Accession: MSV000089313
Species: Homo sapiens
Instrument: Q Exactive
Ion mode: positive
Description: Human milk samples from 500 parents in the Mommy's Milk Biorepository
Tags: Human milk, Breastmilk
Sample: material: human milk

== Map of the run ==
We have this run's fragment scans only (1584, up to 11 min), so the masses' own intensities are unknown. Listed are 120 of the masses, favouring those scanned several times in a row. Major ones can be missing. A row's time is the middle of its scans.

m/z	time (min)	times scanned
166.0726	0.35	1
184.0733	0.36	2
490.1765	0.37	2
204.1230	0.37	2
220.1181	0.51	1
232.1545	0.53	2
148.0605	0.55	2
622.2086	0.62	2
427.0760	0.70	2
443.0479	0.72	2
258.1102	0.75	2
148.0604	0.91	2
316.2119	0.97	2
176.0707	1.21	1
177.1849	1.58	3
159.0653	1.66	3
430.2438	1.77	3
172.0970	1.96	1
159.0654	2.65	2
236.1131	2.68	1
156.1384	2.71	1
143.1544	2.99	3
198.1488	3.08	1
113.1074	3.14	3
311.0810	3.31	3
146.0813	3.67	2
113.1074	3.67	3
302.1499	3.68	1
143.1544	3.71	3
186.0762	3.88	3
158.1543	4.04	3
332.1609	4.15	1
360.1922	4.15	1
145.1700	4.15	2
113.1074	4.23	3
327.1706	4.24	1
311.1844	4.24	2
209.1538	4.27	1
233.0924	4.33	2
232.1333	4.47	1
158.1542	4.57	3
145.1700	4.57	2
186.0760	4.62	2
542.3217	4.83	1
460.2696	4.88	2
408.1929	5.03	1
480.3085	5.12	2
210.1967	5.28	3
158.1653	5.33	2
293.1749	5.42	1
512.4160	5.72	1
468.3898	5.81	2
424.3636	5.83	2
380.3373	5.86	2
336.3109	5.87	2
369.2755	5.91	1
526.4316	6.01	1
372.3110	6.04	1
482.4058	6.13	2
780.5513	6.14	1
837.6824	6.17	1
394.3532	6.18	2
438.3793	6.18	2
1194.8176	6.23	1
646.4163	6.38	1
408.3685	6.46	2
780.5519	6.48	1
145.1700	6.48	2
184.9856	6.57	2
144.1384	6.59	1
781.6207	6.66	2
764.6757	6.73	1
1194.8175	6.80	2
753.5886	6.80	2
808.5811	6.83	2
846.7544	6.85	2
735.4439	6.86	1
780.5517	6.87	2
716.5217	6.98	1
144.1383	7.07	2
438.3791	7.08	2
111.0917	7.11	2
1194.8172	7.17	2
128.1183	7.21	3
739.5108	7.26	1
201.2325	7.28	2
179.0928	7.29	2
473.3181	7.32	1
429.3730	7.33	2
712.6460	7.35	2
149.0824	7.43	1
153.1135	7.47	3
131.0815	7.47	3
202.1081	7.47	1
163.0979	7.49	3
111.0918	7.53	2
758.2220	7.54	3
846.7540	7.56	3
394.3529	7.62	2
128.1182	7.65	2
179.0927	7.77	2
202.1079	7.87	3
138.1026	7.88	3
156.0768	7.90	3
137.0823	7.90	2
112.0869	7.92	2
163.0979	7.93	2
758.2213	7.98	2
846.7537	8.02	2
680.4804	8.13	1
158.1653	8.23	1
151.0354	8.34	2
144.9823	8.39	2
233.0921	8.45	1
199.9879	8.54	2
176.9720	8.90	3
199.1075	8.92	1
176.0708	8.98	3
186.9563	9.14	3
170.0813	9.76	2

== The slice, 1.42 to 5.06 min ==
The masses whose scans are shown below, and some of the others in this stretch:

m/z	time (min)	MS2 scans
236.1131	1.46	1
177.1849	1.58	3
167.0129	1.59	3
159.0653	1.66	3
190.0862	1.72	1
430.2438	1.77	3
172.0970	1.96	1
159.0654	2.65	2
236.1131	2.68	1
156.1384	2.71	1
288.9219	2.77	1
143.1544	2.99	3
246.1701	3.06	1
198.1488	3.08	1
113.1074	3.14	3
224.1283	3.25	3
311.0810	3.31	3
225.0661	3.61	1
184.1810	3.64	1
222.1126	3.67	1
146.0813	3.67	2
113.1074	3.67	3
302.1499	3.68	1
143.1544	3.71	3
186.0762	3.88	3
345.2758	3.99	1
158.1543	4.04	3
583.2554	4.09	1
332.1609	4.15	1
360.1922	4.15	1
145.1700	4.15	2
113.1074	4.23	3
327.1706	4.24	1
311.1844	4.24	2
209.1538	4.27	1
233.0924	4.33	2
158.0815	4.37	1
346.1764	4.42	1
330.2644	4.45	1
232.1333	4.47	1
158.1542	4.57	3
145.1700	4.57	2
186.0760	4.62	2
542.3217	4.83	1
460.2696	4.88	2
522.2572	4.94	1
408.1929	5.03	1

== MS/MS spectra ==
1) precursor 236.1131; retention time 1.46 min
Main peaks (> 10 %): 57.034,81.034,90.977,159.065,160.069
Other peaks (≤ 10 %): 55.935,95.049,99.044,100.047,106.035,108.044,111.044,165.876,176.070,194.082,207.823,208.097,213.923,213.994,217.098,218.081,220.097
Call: Tentative composition C9H18NO6+. Confidence 0.86.
Peak formulas, by exact mass:
- m/z 159.065 C7H11O4+ (C2H7NO2 lost)
- m/z 111.044 C6H7O2+
- m/z 108.044 C6H6NO+
- m/z 99.044 C5H7O2+
- m/z 95.049 C6H7O+
- m/z 81.034 C5H5O+
- m/z 57.034 C3H5O+
Candidates for C9H14O6 [M+NH4]+, with the chance of each:
- 0.26 triacetin, CC(=O)OCC(COC(C)=O)OC(C)=O
- 0.74 other

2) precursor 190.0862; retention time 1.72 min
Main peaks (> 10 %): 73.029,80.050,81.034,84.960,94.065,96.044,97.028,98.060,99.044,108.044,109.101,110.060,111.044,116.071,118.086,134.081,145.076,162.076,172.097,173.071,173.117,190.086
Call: Tentative composition C11H12NO2+. Possibly formed in the source. Confidence 0.61.
Peak formulas, by exact mass:
- m/z 190.086 precursor
- m/z 111.044 C6H7O2+ (C5H5N lost)
- m/z 110.060 C6H8NO+ (C5H4O lost)
- m/z 108.044 C6H6NO+ (C5H6O lost)
- m/z 99.044 C5H7O2+ (C6H5N lost)
- m/z 98.060 C5H8NO+ (C6H4O lost)
- m/z 97.028 C5H5O2+ (C6H7N lost)
- m/z 96.044 C5H6NO+ (C6H6O lost)
- m/z 94.065 C6H8N+ (C5H4O2 lost)
- m/z 81.034 C5H5O+
- m/z 80.050 C5H6N+
- m/z 73.029 C3H5O2+

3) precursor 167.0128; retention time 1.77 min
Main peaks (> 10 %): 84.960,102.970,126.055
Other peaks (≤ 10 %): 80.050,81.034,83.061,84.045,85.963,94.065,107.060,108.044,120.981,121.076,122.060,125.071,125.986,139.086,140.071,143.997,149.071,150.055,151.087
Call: Reads as calcium adduct ion (CaC5H7N2O2+). Confidence 0.65.

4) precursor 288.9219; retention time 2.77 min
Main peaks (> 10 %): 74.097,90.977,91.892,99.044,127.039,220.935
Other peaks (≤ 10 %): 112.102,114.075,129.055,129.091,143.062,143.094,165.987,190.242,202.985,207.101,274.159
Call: Reads as inorganic or metal-containing ion. Confidence 0.80.

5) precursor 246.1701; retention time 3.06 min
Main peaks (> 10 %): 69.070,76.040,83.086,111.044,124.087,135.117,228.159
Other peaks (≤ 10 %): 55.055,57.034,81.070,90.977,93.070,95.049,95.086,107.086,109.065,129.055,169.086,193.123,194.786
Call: The ion is C12H24NO4+. Confidence 1.00. Likely class: Carboxylic acids and derivatives.
Peak formulas, by exact mass:
- m/z 228.159 C12H22NO3+ (H2O lost)
- m/z 193.123 C12H17O2+ (2 H2O + NH3 lost)
- m/z 169.086 C9H13O3+
- m/z 135.117 C10H15+
- m/z 129.055 C6H9O3+
- m/z 111.044 C6H7O2+
- m/z 109.065 C7H9O+
- m/z 107.086 C8H11+
- m/z 95.086 C7H11+
- m/z 95.049 C6H7O+
- m/z 93.070 C7H9+
- m/z 83.086 C6H11+
- m/z 81.070 C6H9+
- m/z 76.040 C2H6NO2+
- m/z 69.070 C5H9+
- m/z 57.034 C3H5O+
- m/z 55.055 C4H7+

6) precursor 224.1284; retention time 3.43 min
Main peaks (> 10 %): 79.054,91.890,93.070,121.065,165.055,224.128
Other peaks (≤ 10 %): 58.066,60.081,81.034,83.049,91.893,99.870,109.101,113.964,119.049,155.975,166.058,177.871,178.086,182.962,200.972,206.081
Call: Tentative composition C12H18NO3+. Confidence 0.90.
Peak formulas, by exact mass:
- m/z 224.128 precursor
- m/z 178.086 C10H12NO2+ (C2H6O lost)
- m/z 165.055 C9H9O3+ (C3H9N lost)
- m/z 121.065 C8H9O+
- m/z 119.049 C8H7O+
- m/z 109.101 C8H13+
- m/z 93.070 C7H9+
- m/z 83.049 C5H7O+
- m/z 81.034 C5H5O+
- m/z 79.054 C6H7+
- m/z 60.081 C3H10N+
- m/z 58.066 C3H8N+

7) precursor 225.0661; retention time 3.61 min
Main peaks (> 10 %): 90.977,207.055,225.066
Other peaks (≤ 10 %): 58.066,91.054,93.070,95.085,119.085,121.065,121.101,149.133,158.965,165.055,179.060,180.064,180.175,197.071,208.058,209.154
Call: Tentatively phenazine-1-carboxylic acid, O=C(O)c1cccc2nc3ccccc3nc12 (C13H8N2O2, [M+H]+). Confidence 0.53. Likely class: Diazanaphthalenes.
Peak formulas, by exact mass:
- m/z 225.066 precursor
- m/z 207.055 C13H7N2O+ (H2O lost)
- m/z 197.071 C12H9N2O+ (CO lost)
- m/z 179.060 C12H7N2+ (CH2O2 lost)
Candidates for C13H8N2O2 [M+H]+, with the chance of each:
- 0.53 phenazine-1-carboxylic acid, O=C(O)c1cccc2nc3ccccc3nc12
- 0.47 other

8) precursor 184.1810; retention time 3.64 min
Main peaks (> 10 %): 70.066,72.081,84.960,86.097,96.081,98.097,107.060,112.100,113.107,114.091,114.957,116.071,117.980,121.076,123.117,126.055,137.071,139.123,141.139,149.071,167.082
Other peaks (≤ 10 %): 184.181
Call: Tentative composition C10H22N3+. Confidence 0.56.
Peak formulas, by exact mass:
- m/z 184.181 precursor
- m/z 141.139 C8H17N2+ (C2H5N lost)
- m/z 139.123 C8H15N2+ (C2H7N lost)
- m/z 123.117 C9H15+ (CH7N3 lost)
- m/z 113.107 C6H13N2+ (C4H9N lost)
- m/z 98.097 C6H12N+ (C4H10N2 lost)
- m/z 96.081 C6H10N+ (C4H12N2 lost)
- m/z 86.097 C5H12N+ (C5H10N2 lost)
- m/z 72.081 C4H10N+
- m/z 70.066 C4H8N+
Candidates for C10H23N3O [M+H-H2O]+, with the chance of each:
- 0.10 N-[4-(4-aminobutylamino)butyl]acetamide, CC(=O)NCCCCNCCCCN
- 0.90 other

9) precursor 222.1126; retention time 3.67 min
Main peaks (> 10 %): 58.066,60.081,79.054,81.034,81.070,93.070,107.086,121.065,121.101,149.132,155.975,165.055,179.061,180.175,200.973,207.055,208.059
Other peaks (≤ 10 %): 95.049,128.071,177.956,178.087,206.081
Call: Likely formula C12H15NO3 ([M+H]+, ion C12H16NO3+). Confidence 0.72.
Peak formulas, by exact mass:
- m/z 206.081 C11H12NO3+ (CH4 lost)
- m/z 178.087 C10H12NO2+ (C2H4O lost)
- m/z 165.055 C9H9O3+ (C3H7N lost)
- m/z 128.071 C6H10NO2+ (C6H6O lost)
- m/z 121.101 C9H13+
- m/z 121.065 C8H9O+
- m/z 107.086 C8H11+
- m/z 95.049 C6H7O+
- m/z 93.070 C7H9+
- m/z 81.070 C6H9+
- m/z 81.034 C5H5O+
- m/z 79.054 C6H7+
- m/z 60.081 C3H10N+
- m/z 58.066 C3H8N+

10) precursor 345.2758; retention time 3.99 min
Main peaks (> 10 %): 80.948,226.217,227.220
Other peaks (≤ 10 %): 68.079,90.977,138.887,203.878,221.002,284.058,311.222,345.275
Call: Tentative composition C18H37N2O4+. This ion alone may not settle the call. Confidence 0.74.
Peak formulas, by exact mass:
- m/z 345.275 precursor
- m/z 226.217 C14H28NO+

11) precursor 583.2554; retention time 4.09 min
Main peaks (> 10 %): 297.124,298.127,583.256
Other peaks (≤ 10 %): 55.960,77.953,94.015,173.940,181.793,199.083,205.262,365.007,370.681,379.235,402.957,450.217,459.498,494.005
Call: Likely formula C33H34N4O6 ([M+H]+, ion C33H35N4O6+). Confidence 0.84.
Peak formulas, by exact mass:
- m/z 583.256 precursor
- m/z 450.217 C29H28N3O2+
- m/z 297.124 C17H17N2O3+
- m/z 199.083 C7H11N4O3+

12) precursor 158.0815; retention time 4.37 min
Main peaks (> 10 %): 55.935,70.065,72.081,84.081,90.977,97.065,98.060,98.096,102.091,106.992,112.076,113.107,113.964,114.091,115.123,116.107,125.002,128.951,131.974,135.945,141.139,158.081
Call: Likely formula C7H11NO3 ([M+H]+, ion C7H12NO3+). Confidence 0.80.
Peak formulas, by exact mass:
- m/z 158.081 precursor
- m/z 114.091 C6H12NO+ (CO2 lost)
- m/z 112.076 C6H10NO+ (CH2O2 lost)
- m/z 102.091 C5H12NO+ (C2O2 lost)
- m/z 98.060 C5H8NO+ (C2H4O2 lost)
- m/z 97.065 C6H9O+ (CH3NO2 lost)
- m/z 84.081 C5H10N+ (C2H2O3 lost)
- m/z 72.081 C4H10N+ (C3H2O3 lost)
- m/z 70.065 C4H8N+ (C3H4O3 lost)

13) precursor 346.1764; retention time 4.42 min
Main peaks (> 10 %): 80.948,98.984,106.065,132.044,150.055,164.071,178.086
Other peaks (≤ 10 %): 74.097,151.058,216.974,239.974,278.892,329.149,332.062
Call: Likely CCOC(=O)Nc1ccc(Cc2ccc(NC(=O)OC)cc2)cc1 (C18H20N2O4, [M+NH4]+). Confidence 0.73. Likely class: Benzene and substituted derivatives.
Peak formulas, by exact mass:
- m/z 329.149 C18H21N2O4+ (NH3 lost)
- m/z 178.086 C10H12NO2+ (*Cc1ccc(NC(=O)OCC)cc1)
- m/z 164.071 C9H10NO2+
- m/z 150.055 C8H8NO2+ (*c1ccc(NC(=O)OC)cc1)
- m/z 132.044 C8H6NO+
- m/z 106.065 C7H8N+
- m/z 74.097 C4H12N+
Candidates for C18H20N2O4 [M+NH4]+, with the chance of each:
- 0.73 CCOC(=O)Nc1ccc(Cc2ccc(NC(=O)OC)cc2)cc1
- 0.27 other

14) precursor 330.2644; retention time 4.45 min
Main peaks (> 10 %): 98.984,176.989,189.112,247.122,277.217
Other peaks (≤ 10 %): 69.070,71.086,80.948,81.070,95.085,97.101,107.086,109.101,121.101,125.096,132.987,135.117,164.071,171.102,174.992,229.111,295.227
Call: Likely formula C18H32O4 ([M+NH4]+, ion C18H36NO4+). Some main peaks are unassigned, so the spectrum may be mixed.

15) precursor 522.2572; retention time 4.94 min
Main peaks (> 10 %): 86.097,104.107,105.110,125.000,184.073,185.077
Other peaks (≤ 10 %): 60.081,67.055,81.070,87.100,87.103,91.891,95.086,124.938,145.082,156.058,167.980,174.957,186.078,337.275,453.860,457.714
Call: By mass alone: 104.107 C5H14NO+, 86.097 C5H12N+, 60.081 C3H10N+.

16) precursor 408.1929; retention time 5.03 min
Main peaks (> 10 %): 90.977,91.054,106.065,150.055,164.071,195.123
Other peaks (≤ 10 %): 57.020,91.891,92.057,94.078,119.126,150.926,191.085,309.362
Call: Tentative composition C23H26N3O4+. Confidence 0.77. Likely class: Benzene and substituted derivatives.
Peak formulas, by exact mass:
- m/z 191.085 C15H11+
- m/z 164.071 C9H10NO2+
- m/z 150.055 C8H8NO2+
- m/z 106.065 C7H8N+
- m/z 91.054 C7H7+

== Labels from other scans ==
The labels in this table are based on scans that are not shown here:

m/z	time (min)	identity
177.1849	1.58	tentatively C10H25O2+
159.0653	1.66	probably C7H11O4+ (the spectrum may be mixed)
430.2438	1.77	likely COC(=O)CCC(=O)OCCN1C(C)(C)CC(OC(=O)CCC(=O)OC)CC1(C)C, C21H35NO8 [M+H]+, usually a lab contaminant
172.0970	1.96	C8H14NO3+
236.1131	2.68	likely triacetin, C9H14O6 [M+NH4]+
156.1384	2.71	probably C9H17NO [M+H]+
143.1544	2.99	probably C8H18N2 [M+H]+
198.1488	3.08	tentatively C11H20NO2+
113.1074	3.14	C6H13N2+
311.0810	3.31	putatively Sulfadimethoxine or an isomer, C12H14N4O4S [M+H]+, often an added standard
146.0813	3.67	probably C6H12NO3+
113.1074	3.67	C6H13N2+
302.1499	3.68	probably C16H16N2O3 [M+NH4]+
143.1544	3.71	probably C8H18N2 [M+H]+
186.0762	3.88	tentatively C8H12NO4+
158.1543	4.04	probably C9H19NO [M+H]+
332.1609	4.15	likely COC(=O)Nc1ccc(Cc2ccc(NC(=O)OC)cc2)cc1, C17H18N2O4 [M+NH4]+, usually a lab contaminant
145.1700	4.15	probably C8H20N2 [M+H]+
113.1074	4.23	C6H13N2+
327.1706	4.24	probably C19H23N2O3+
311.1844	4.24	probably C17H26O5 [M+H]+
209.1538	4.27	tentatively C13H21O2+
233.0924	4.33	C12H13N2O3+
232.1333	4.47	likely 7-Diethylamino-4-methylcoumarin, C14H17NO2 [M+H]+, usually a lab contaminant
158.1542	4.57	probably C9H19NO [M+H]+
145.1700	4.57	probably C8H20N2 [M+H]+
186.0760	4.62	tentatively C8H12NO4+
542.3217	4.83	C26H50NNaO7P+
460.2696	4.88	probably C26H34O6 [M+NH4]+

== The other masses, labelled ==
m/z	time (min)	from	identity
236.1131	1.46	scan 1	tentatively C9H18NO6+
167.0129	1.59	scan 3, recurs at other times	probably a calcium adduct ion (perhaps background, or a peak's tail)
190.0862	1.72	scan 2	tentatively C11H12NO2+
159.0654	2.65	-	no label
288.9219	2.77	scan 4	probably an inorganic or metal-containing ion
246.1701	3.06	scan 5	C12H24NO4+
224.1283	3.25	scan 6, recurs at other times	tentatively C12H18NO3+ (perhaps background, or a peak's tail)
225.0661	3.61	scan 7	tentatively phenazine-1-carboxylic acid, C13H8N2O2 [M+H]+
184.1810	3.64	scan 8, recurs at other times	tentatively C10H22N3+ (perhaps background, or a peak's tail)
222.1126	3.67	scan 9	probably C12H15NO3 [M+H]+
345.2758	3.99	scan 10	tentatively C18H37N2O4+
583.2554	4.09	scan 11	probably C33H34N4O6 [M+H]+
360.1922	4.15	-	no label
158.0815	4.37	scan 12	probably C7H11NO3 [M+H]+
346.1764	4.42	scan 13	likely CCOC(=O)Nc1ccc(Cc2ccc(NC(=O)OC)cc2)cc1, C18H20N2O4 [M+NH4]+
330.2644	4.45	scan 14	probably C18H32O4 [M+NH4]+ (the spectrum may be mixed)
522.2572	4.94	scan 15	no label
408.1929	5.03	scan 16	tentatively C23H26N3O4+